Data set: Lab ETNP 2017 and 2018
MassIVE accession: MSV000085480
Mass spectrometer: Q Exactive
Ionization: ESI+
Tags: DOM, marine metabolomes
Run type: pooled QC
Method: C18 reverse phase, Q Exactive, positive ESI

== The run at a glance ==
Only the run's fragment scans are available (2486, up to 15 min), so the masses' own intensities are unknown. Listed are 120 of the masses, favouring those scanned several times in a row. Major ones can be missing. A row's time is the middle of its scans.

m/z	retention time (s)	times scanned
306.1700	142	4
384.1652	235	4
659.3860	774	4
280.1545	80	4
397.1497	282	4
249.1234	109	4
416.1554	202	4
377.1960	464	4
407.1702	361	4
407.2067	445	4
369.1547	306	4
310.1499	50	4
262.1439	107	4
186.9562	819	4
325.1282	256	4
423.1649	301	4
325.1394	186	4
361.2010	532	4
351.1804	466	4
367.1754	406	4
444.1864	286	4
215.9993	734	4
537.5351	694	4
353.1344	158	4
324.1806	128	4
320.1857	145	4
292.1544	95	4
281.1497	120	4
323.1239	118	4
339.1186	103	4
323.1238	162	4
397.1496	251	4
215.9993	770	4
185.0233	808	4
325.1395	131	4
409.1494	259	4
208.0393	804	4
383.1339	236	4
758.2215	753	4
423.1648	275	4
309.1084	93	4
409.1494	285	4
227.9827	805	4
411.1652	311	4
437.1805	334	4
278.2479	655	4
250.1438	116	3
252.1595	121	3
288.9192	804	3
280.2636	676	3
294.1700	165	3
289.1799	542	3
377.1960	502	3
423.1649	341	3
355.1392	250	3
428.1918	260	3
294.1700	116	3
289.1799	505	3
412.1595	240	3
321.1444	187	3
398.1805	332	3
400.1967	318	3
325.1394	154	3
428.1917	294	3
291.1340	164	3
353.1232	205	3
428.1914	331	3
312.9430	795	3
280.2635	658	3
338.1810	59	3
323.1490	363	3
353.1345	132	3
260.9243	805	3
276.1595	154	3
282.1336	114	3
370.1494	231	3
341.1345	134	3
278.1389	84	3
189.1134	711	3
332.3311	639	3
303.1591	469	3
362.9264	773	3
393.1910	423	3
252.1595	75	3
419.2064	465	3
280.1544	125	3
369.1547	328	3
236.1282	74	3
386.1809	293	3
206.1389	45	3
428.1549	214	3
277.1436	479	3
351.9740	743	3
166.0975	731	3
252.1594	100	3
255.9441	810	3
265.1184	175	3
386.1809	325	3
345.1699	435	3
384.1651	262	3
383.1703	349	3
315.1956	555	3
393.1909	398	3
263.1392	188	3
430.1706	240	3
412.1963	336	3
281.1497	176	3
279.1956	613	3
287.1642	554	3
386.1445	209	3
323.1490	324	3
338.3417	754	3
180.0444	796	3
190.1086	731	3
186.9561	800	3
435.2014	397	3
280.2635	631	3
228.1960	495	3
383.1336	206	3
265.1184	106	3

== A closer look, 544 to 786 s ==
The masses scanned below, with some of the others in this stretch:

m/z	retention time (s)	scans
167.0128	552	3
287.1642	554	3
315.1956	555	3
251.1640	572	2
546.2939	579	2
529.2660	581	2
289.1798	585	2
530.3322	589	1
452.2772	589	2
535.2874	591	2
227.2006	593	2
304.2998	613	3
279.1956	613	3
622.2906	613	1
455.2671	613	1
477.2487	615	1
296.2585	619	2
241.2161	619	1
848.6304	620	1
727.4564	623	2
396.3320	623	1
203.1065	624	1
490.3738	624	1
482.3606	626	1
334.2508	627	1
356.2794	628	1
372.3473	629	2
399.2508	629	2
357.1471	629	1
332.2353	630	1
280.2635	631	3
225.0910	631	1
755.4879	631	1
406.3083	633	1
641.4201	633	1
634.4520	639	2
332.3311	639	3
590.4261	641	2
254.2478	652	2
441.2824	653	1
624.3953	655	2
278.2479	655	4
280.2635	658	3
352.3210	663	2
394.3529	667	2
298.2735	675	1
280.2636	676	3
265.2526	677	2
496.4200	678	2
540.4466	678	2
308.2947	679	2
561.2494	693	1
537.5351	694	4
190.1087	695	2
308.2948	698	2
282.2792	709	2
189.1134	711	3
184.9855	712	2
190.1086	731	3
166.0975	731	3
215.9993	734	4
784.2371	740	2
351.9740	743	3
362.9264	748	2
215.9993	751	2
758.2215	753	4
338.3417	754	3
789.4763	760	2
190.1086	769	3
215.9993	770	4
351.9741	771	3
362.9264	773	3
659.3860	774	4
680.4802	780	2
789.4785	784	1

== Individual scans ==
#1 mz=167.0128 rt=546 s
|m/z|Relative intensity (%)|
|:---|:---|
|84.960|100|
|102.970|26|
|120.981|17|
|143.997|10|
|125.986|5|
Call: Likely inorganic or metal-containing ion. Confidence 0.80.

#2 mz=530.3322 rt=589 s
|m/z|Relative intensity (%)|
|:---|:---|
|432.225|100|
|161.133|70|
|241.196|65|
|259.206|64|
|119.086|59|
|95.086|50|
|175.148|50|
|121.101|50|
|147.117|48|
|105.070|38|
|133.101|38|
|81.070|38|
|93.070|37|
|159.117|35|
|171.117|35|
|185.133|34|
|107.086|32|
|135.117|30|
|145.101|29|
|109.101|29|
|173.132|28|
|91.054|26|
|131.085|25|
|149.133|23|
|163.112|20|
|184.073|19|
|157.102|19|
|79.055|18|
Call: Ion C27H48NO9+, likely [M+NH4]+ of C27H44O9; structure open. Confidence 0.96.
Peak assignments: 259.206 = C18H27O+ | 241.196 = C18H25+ | 185.133 = C14H17+ | 175.148 = C13H19+ | 173.132 = C13H17+ | 171.117 = C13H15+ | 163.112 = C11H15O+ | 161.133 = C12H17+ | 159.117 = C12H15+ | 157.102 = C12H13+ | 149.133 = C11H17+ | 147.117 = C11H15+ | 145.101 = C11H13+ | 135.117 = C10H15+ | 133.101 = C10H13+ | 131.085 = C10H11+ | 121.101 = C9H13+ | 119.086 = C9H11+ | 109.101 = C8H13+ | 107.086 = C8H11+ | 105.070 = C8H9+ | 95.086 = C7H11+ | 93.070 = C7H9+ | 91.054 = C7H7+ | 81.070 = C6H9+ | 79.055 = C6H7+

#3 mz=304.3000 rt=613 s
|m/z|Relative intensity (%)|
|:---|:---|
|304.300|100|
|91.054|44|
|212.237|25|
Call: [M]+ of C21H38N: Benzododecinium, CCCCCCCCCCCC[N+](C)(C)Cc1ccccc1, or an isomer much like it. Confidence 0.97. Class: Benzene and substituted derivatives.
Peak assignments: 304.300 = C21H38N+ (precursor) | 212.237 = C14H30N+ loss of C7H8 | 91.054 = C7H7+

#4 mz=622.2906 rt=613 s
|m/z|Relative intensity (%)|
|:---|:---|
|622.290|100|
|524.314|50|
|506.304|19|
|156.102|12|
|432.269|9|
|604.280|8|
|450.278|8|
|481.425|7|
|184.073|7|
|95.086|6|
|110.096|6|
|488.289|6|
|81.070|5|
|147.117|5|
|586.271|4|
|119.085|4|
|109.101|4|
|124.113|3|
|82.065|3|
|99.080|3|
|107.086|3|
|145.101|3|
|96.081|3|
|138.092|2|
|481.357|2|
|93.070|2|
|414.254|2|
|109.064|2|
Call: Losses from the precursor: H2O to 604.280, H3PO4 to 524.314. Small ions: 156.102 C8H14NO2+, 147.117 C11H15+, 145.101 C11H13+, 119.085 C9H11+, 110.096 C7H12N+, 109.101 C8H13+, 107.086 C8H11+, 99.080 C6H11O+, 96.081 C6H10N+, 95.086 C7H11+, 82.065 C5H8N+, 81.070 C6H9+. Candidate ion formulas, none certain: C33H46NNaO7P+ 0.27.

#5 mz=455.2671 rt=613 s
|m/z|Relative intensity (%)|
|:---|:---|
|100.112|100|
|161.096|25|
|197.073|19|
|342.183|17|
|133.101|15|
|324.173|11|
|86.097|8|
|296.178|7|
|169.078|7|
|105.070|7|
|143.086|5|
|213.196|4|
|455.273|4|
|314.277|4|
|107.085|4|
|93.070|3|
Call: Small ions: 143.086 C11H11+, 133.101 C10H13+, 105.070 C8H9+, 100.112 C6H14N+, 86.097 C5H12N+.

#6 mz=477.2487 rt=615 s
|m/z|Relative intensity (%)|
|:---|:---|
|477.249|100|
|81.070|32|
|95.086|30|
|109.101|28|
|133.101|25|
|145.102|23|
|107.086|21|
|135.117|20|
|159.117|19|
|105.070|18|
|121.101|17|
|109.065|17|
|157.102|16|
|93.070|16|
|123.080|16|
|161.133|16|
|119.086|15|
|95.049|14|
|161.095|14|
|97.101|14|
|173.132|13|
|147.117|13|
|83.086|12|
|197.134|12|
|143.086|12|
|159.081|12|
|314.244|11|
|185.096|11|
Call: Tentative composition C26H37O8+. Confidence 0.66.
Peak assignments: 477.249 = C26H37O8+ (precursor) | 185.096 = C13H13O+ | 173.132 = C13H17+ | 161.133 = C12H17+ | 159.117 = C12H15+ | 159.081 = C11H11O+ | 157.102 = C12H13+ | 147.117 = C11H15+ | 145.102 = C11H13+ | 143.086 = C11H11+ | 135.117 = C10H15+ | 133.101 = C10H13+ | 123.080 = C8H11O+ | 121.101 = C9H13+ | 119.086 = C9H11+ | 109.101 = C8H13+ | 109.065 = C7H9O+ | 107.086 = C8H11+ | 105.070 = C8H9+ | 97.101 = C7H13+ | 95.086 = C7H11+ | 95.049 = C6H7O+ | 93.070 = C7H9+ | 83.086 = C6H11+ | 81.070 = C6H9+

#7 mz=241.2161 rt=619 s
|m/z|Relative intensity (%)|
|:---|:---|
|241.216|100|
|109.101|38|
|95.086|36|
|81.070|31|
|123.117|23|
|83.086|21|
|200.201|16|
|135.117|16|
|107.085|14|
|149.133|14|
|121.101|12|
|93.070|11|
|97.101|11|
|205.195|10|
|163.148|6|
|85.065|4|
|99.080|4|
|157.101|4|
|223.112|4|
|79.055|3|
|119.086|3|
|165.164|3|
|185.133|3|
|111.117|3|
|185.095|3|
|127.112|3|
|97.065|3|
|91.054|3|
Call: Ion C15H29O2+, likely [M+H]+ of C15H28O2; structure open. Confidence 0.87.
Peak assignments: 241.216 = C15H29O2+ (precursor) | 205.195 = C15H25+ loss of 2 H2O | 165.164 = C12H21+ loss of C3H8O2 | 163.148 = C12H19+ | 127.112 = C8H15O+ | 123.117 = C9H15+ | 121.101 = C9H13+ | 119.086 = C9H11+ | 111.117 = C8H15+ | 109.101 = C8H13+ | 107.085 = C8H11+ | 99.080 = C6H11O+ | 97.101 = C7H13+ | 97.065 = C6H9O+ | 95.086 = C7H11+ | 93.070 = C7H9+ | 91.054 = C7H7+ | 85.065 = C5H9O+ | 83.086 = C6H11+ | 81.070 = C6H9+ | 79.055 = C6H7+

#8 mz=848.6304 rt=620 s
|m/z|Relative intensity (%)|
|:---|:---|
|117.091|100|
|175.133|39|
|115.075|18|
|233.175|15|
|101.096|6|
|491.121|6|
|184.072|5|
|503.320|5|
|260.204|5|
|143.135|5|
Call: [M+NH4]+ of C42H86O15, probably CC(O)COC(C)COC(C)COC(C)COC(C)COC(C)COC(C)COC(C)COC(C)COC(C)COC(C)COC(C)COC(C)COC(C)CO. Confidence 0.77. Class: Organooxygen compounds.
Peak assignments: 233.175 = C12H25O4+ | 175.133 = C9H19O3+ | 117.091 = C6H13O2+ | 115.075 = C6H11O2+ | 101.096 = C6H13O+
Ranked candidates for C42H86O15 [M+NH4]+: 0.77 CC(O)COC(C)COC(C)COC(C)COC(C)COC(C)COC(C)COC(C)COC(C)COC(C)COC(C)COC(C)COC(C)COC(C)CO | 0.23 other

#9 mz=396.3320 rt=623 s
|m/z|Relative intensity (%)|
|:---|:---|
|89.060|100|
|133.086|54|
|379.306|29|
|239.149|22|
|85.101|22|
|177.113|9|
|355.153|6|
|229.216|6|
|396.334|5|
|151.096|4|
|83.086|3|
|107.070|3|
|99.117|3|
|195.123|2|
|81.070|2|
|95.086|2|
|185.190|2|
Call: [M+NH4]+ of C20H42O6; a weak lead is 2-[2-[2-[2-(2-decoxyethoxy)ethoxy]ethoxy]ethoxy]ethanol, CCCCCCCCCCOCCOCCOCCOCCOCCO or something close to it. Confidence 0.50. Class: Organooxygen compounds.
Peak assignments: 396.334 = C20H46NO6+ (precursor) | 379.306 = C20H43O6+ loss of NH3 | 239.149 = C10H23O6+ | 177.113 = C8H17O4+ | 151.096 = C6H15O4+ | 133.086 = C6H13O3+ | 89.060 = C4H9O2+ | 85.101 = C6H13+

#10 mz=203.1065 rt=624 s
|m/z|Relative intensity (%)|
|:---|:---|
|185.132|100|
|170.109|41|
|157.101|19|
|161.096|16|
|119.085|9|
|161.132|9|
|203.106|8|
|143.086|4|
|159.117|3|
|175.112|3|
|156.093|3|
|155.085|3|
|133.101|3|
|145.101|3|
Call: Ion formula C13H15O2+; adduct and structure open.

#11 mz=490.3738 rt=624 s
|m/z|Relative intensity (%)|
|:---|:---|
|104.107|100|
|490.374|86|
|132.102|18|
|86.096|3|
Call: Likely LDGCC 16:0, CCCCCCCCCCCCCCCC(=O)OCC(O)COC(OCC[N+](C)(C)C)C(=O)[O-] or a close isomer (C26H51NO7, [M+H]+). Confidence 0.84.
Peak assignments: 490.374 = C26H52NO7+ (precursor) | 132.102 = C6H14NO2+ | 104.107 = C5H14NO+

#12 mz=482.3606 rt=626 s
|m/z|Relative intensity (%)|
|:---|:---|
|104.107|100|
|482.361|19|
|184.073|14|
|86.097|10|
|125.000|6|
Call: Probably LPC O-16:0, C24H52NO6P, as [M+H]+. Confidence 0.84.
Peak assignments: 482.361 = C24H53NO6P+ (precursor) | 184.073 = C5H15NO4P+ | 125.000 = C2H6O4P+ | 104.107 = C5H14NO+ | 86.097 = C5H12N+

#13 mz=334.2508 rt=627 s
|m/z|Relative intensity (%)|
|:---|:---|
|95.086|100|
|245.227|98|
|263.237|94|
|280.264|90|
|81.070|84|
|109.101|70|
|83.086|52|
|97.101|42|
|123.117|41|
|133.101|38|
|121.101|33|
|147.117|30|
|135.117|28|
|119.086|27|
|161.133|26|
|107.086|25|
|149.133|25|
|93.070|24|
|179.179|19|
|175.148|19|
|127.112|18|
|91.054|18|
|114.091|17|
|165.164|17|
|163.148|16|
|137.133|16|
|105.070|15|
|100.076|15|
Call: Small ions: 165.164 C12H21+, 163.148 C12H19+, 161.133 C12H17+, 149.133 C11H17+, 147.117 C11H15+, 137.133 C10H17+, 135.117 C10H15+, 133.101 C10H13+, 127.112 C8H15O+, 123.117 C9H15+, 121.101 C9H13+, 119.086 C9H11+, 114.091 C6H12NO+, 109.101 C8H13+, 107.086 C8H11+, 105.070 C8H9+, 100.076 C5H10NO+, 97.101 C7H13+, 95.086 C7H11+, 93.070 C7H9+, 91.054 C7H7+, 83.086 C6H11+, 81.070 C6H9+. Candidate ion formulas, none certain: C17H37NO3P+ 0.14.

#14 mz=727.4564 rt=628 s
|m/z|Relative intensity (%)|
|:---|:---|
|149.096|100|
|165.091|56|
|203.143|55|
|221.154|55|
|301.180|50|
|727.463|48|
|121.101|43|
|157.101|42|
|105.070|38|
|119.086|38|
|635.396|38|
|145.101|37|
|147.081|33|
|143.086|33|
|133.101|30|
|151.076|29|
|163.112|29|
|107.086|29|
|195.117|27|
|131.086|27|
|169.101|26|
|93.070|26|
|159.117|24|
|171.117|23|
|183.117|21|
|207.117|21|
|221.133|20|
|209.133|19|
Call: Candidate ion formulas, none certain: C46H63O7+ 0.63. Top candidate: [M+H]+ of C46H62O7. If C46H63O7+: assigned ions: 635.396 C39H55O7+, 301.180 C19H25O3+, 221.154 C14H21O2+, 221.133 C17H17+, 209.133 C16H17+, 207.117 C16H15+, 203.143 C14H19O+, 195.117 C15H15+, 183.117 C14H15+, 171.117 C13H15+, 169.101 C13H13+, 165.091 C10H13O2+, 163.112 C11H15O+, 159.117 C12H15+, 157.101 C12H13+, 151.076 C9H11O2+, 149.096 C10H13O+, 147.081 C10H11O+, 145.101 C11H13+, 143.086 C11H11+, 133.101 C10H13+, 131.086 C10H11+, 121.101 C9H13+, 119.086 C9H11+, 107.086 C8H11+, 105.070 C8H9+, 93.070 C7H9+.

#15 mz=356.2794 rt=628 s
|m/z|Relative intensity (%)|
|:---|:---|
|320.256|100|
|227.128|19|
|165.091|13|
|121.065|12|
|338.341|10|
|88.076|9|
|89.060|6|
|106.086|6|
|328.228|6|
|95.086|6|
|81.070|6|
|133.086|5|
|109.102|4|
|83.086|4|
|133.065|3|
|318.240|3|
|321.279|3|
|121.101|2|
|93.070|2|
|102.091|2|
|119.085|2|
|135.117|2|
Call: Ion formula C20H38NO4+; adduct and structure open.

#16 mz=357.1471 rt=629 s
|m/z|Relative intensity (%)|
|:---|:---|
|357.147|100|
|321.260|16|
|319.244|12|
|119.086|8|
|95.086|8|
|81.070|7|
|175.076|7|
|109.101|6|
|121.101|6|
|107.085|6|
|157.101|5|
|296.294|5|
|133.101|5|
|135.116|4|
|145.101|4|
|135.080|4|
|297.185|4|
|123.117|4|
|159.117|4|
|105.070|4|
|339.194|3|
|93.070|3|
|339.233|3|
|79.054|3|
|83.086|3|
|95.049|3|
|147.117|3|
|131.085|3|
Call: Small ions: 159.117 C12H15+, 157.101 C12H13+, 147.117 C11H15+, 145.101 C11H13+, 135.080 C9H11O+, 133.101 C10H13+, 131.085 C10H11+, 123.117 C9H15+, 121.101 C9H13+, 119.086 C9H11+, 109.101 C8H13+, 107.085 C8H11+, 105.070 C8H9+, 95.086 C7H11+, 95.049 C6H7O+, 93.070 C7H9+, 83.086 C6H11+, 81.070 C6H9+, 79.054 C6H7+.

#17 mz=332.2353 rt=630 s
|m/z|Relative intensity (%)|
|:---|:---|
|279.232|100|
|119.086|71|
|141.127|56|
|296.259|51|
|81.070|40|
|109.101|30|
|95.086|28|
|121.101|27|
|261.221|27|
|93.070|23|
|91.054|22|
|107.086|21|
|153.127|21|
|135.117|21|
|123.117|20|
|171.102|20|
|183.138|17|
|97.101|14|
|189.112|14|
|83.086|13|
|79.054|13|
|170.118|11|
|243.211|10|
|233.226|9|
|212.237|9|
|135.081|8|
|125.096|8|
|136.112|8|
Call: Losses from the precursor: HCl to 296.259. Small ions: 170.118 C9H16NO2+, 153.127 C10H17O+, 141.127 C9H17O+, 136.112 C9H14N+, 135.117 C10H15+, 135.081 C9H11O+, 125.096 C8H13O+, 123.117 C9H15+, 121.101 C9H13+, 119.086 C9H11+, 109.101 C8H13+, 107.086 C8H11+, 97.101 C7H13+, 95.086 C7H11+, 93.070 C7H9+, 91.054 C7H7+, 83.086 C6H11+, 81.070 C6H9+, 79.054 C6H7+.

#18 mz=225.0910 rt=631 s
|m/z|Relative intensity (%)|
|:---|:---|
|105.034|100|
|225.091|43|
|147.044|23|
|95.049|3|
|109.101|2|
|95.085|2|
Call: [M+H]+ of C15H12O2, probably Dibenzoylmethane, O=C(CC(=O)c1ccccc1)c1ccccc1. Confidence 0.77.
Peak assignments: 225.091 = C15H13O2+ (precursor) | 147.044 = C9H7O2+ (*C(=O)CC(=O)c1ccccc1) | 105.034 = C7H5O+ benzoyl
Ranked candidates for C15H12O2 [M+H]+: 0.77 Dibenzoylmethane, O=C(CC(=O)c1ccccc1)c1ccccc1 | 0.23 other

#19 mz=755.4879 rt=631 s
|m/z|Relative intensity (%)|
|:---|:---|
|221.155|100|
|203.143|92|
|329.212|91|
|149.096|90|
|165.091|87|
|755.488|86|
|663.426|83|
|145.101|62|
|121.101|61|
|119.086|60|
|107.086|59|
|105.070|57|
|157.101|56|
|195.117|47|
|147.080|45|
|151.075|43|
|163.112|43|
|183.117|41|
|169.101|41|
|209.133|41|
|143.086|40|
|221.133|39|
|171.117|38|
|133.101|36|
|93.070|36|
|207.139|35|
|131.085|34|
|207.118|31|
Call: Small ions: 171.117 C13H15+, 169.101 C13H13+, 165.091 C10H13O2+, 163.112 C11H15O+, 157.101 C12H13+, 151.075 C9H11O2+, 149.096 C10H13O+, 145.101 C11H13+, 143.086 C11H11+, 133.101 C10H13+, 131.085 C10H11+, 121.101 C9H13+, 119.086 C9H11+, 107.086 C8H11+, 105.070 C8H9+, 93.070 C7H9+.

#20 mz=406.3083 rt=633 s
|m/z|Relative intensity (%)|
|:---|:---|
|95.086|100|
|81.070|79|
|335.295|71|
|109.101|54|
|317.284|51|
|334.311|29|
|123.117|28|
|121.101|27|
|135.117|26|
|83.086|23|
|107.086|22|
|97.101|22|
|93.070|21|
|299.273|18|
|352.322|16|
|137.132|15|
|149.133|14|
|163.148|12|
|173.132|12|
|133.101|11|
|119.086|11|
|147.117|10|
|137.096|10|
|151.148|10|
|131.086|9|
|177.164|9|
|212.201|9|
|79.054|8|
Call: Small ions: 173.132 C13H17+, 163.148 C12H19+, 151.148 C11H19+, 149.133 C11H17+, 147.117 C11H15+, 137.132 C10H17+, 137.096 C9H13O+, 135.117 C10H15+, 133.101 C10H13+, 131.086 C10H11+, 123.117 C9H15+, 121.101 C9H13+, 119.086 C9H11+, 109.101 C8H13+, 107.086 C8H11+, 97.101 C7H13+, 95.086 C7H11+, 93.070 C7H9+, 83.086 C6H11+, 81.070 C6H9+, 79.054 C6H7+. Candidate ion formulas, none certain: C21H45NO4P+ 0.49.

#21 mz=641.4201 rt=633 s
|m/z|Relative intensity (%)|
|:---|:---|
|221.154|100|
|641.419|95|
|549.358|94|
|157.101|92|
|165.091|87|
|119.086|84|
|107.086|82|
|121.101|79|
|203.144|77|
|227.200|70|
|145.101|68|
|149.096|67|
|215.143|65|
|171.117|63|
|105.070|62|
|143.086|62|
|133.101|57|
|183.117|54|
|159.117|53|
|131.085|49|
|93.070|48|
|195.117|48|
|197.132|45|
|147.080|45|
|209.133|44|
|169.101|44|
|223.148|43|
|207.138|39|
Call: Ion formula C42H57O5+; adduct and structure open. Confidence 0.95. Class: Prenol lipids.
Peak assignments: 641.419 = C42H57O5+ (precursor) | 549.358 = C35H49O5+ loss of C7H8 | 227.200 = C14H27O2+ | 223.148 = C17H19+ | 221.154 = C14H21O2+ | 215.143 = C15H19O+ | 209.133 = C16H17+ | 207.138 = C13H19O2+ | 203.144 = C14H19O+ | 197.132 = C15H17+ | 195.117 = C15H15+ | 183.117 = C14H15+ | 171.117 = C13H15+ | 169.101 = C13H13+ | 165.091 = C10H13O2+ | 159.117 = C12H15+ | 157.101 = C12H13+ | 149.096 = C10H13O+ | 147.080 = C10H11O+ | 145.101 = C11H13+ | 143.086 = C11H11+ | 133.101 = C10H13+ | 131.085 = C10H11+ | 121.101 = C9H13+ | 119.086 = C9H11+ | 107.086 = C8H11+ | 105.070 = C8H9+ | 93.070 = C7H9+
Ranked candidates for C42H58O6 [M+H-H2O]+: 0.23 Fucoxanthin, CC(=O)OC1CC(C)(C)C(=C=CC(C)=CC=CC(C)=CC=CC=C(C)C=CC=C(C)C(=O)CC23OC2(C)CC(O)CC3(C)C)C(C)(O)C1 | 0.77 other

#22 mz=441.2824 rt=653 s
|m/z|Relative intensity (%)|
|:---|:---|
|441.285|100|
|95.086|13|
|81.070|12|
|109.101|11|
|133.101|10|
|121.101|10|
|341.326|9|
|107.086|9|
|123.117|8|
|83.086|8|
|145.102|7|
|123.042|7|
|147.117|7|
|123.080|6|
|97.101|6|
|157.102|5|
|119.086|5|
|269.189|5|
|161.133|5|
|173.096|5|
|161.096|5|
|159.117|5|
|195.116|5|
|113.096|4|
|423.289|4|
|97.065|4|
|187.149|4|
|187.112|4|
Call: Tentative composition C22H42NaO7+. This ion alone may not settle the call. Confidence 0.76.
Peak assignments: 441.285 = C22H42NaO7+ (precursor) | 269.189 = C19H25O+ | 195.116 = C15H15+ | 187.149 = C14H19+ | 187.112 = C13H15O+ | 173.096 = C12H13O+ | 161.133 = C12H17+ | 161.096 = C11H13O+ | 159.117 = C12H15+ | 157.102 = C12H13+ | 147.117 = C11H15+ | 145.102 = C11H13+ | 133.101 = C10H13+ | 123.117 = C9H15+ | 123.080 = C8H11O+ | 123.042 = C5H8NaO2+ | 121.101 = C9H13+ | 119.086 = C9H11+ | 113.096 = C7H13O+ | 109.101 = C8H13+ | 107.086 = C8H11+ | 97.101 = C7H13+ | 97.065 = C6H9O+ | 95.086 = C7H11+ | 83.086 = C6H11+ | 81.070 = C6H9+

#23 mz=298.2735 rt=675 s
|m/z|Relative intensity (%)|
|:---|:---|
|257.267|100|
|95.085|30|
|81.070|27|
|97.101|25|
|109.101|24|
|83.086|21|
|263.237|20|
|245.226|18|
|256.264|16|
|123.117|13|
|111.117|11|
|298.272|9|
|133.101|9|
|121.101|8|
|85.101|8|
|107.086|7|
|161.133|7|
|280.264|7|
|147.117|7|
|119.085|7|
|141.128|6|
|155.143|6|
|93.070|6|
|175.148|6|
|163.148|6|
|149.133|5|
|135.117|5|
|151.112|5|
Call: Tentative composition C18H36NO2+. Confidence 0.89.
Peak assignments: 298.272 = C18H36NO2+ (precursor) | 280.264 = C18H34NO+ loss of H2O | 263.237 = C18H31O+ loss of H2O + NH3 | 256.264 = C16H34NO+ loss of C2H2O | 245.226 = C18H29+ loss of 2 H2O + NH3 | 163.148 = C12H19+ | 161.133 = C12H17+ | 155.143 = C10H19O+ | 151.112 = C10H15O+ | 149.133 = C11H17+ | 147.117 = C11H15+ | 141.128 = C9H17O+ | 135.117 = C10H15+ | 133.101 = C10H13+ | 123.117 = C9H15+ | 121.101 = C9H13+ | 119.085 = C9H11+ | 111.117 = C8H15+ | 109.101 = C8H13+ | 107.086 = C8H11+ | 97.101 = C7H13+ | 95.085 = C7H11+ | 93.070 = C7H9+ | 85.101 = C6H13+ | 83.086 = C6H11+ | 81.070 = C6H9+

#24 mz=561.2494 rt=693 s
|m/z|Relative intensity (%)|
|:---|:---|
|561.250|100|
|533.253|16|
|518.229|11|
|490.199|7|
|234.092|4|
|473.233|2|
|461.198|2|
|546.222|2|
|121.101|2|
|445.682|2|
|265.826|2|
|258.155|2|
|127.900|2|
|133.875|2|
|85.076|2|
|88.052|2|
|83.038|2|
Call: Small ions: 121.101 C9H13+, 85.076 C4H9N2+. Candidate ion formulas, none certain: C30H39N2NaO5P+ 0.18.

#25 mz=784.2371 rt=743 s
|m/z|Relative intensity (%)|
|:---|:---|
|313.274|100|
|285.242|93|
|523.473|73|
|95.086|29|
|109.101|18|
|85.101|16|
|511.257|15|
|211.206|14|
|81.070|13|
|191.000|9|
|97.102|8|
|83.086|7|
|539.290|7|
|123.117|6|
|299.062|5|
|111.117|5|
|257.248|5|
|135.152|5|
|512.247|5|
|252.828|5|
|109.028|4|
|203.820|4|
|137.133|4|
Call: Small ions: 123.117 C9H15+, 109.101 C8H13+, 97.102 C7H13+, 95.086 C7H11+, 85.101 C6H13+, 83.086 C6H11+, 81.070 C6H9+.

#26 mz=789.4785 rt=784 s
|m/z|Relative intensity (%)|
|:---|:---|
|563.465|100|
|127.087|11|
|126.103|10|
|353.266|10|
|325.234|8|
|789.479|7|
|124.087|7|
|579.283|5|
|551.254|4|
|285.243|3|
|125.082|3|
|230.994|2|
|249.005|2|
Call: A weak lead: SQDG 30:0, C39H74O12S, [M+Na]+. A better scan would help confirm this. Confidence 0.50.
Peak assignments: 789.479 = C39H74NaO12S+ (precursor) | 579.283 = C27H47O11S+ | 563.465 = C33H64NaO5+ | 551.254 = C25H43O11S+ | 353.266 = C19H38NaO4+ | 325.234 = C17H34NaO4+

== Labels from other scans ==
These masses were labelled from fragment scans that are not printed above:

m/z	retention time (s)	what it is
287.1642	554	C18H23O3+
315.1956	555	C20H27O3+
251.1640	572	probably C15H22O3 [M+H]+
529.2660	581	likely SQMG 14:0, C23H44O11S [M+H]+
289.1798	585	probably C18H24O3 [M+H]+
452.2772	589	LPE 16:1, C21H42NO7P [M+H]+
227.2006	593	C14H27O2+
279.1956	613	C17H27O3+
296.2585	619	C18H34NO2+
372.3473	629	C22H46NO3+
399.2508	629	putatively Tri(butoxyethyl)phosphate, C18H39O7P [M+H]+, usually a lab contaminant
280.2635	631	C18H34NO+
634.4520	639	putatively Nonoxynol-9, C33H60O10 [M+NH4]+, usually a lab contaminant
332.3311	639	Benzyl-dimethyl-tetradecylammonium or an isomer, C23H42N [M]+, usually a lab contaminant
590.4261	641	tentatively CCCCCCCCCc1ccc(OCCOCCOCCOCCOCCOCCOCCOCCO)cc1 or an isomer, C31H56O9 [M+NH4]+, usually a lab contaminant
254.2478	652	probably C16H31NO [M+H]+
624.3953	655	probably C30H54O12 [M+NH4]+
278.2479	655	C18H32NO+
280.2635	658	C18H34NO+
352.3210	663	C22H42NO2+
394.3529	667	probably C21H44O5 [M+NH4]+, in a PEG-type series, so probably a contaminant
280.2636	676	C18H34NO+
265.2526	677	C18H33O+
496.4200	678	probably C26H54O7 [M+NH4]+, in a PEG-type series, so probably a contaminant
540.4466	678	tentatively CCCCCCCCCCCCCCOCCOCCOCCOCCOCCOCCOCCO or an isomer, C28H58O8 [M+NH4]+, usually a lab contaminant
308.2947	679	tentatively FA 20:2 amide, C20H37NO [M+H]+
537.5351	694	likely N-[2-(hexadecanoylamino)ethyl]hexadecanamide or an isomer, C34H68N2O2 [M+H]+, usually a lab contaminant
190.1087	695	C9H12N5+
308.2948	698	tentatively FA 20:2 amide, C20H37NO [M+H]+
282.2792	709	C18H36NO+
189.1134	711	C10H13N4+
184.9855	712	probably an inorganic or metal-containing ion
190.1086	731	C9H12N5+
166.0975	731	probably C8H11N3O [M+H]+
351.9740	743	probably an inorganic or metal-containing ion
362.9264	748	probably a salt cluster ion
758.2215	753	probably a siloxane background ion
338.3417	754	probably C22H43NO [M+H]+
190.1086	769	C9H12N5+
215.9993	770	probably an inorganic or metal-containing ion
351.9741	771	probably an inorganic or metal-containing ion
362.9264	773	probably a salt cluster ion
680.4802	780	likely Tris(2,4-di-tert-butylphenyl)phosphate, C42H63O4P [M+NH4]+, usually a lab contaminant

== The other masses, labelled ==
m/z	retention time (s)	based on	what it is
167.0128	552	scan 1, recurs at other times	probably an inorganic or metal-containing ion (perhaps background, or a peak's tail)
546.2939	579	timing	probably [M+NH4]+ of the molecule that gives 529.2660 (likely SQMG 14:0)
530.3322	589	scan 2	probably C27H44O9 [M+NH4]+
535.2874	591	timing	probably [M+Na]+ of the molecule that gives 530.3322 (C27H44O9)
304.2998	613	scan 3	Benzododecinium or an isomer, C21H38N [M]+, usually a lab contaminant
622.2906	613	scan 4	unknown
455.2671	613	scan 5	unknown
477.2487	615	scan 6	tentatively C26H37O8+
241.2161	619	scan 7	probably C15H28O2 [M+H]+
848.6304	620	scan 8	likely CC(O)COC(C)COC(C)COC(C)COC(C)COC(C)COC(C)COC(C)COC(C)COC(C)COC(C)COC(C)COC(C)COC(C)CO, C42H86O15 [M+NH4]+, usually a lab contaminant
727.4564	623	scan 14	unknown
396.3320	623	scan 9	tentatively 2-[2-[2-[2-(2-decoxyethoxy)ethoxy]ethoxy]ethoxy]ethanol or an isomer, C20H42O6 [M+NH4]+, usually a lab contaminant
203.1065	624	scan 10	probably C13H15O2+
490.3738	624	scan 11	likely LDGCC 16:0 or an isomer, C26H51NO7 [M+H]+
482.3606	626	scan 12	likely LPC O-16:0, C24H52NO6P [M+H]+
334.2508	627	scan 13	unknown
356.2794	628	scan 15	probably C20H38NO4+
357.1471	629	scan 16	unknown
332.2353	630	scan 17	unknown
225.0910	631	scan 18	likely Dibenzoylmethane, C15H12O2 [M+H]+
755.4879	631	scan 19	unknown
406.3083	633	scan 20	unknown
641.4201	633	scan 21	C42H57O5+
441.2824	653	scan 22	tentatively C22H42NaO7+
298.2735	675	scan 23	tentatively C18H36NO2+
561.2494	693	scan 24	unknown
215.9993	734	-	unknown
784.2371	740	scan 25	unknown
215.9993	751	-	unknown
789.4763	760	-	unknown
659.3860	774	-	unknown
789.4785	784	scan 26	tentatively SQDG 30:0, C39H74O12S [M+Na]+

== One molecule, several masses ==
- At 581 s, 2 masses probably come from one molecule, likely SQMG 14:0 (C23H44O11S): 529.2660 [M+H]+ and 546.2939 [M+NH4]+.
- At 589 s, 2 masses probably come from one molecule, C27H44O9: 530.3322 [M+NH4]+ and 535.2874 [M+Na]+.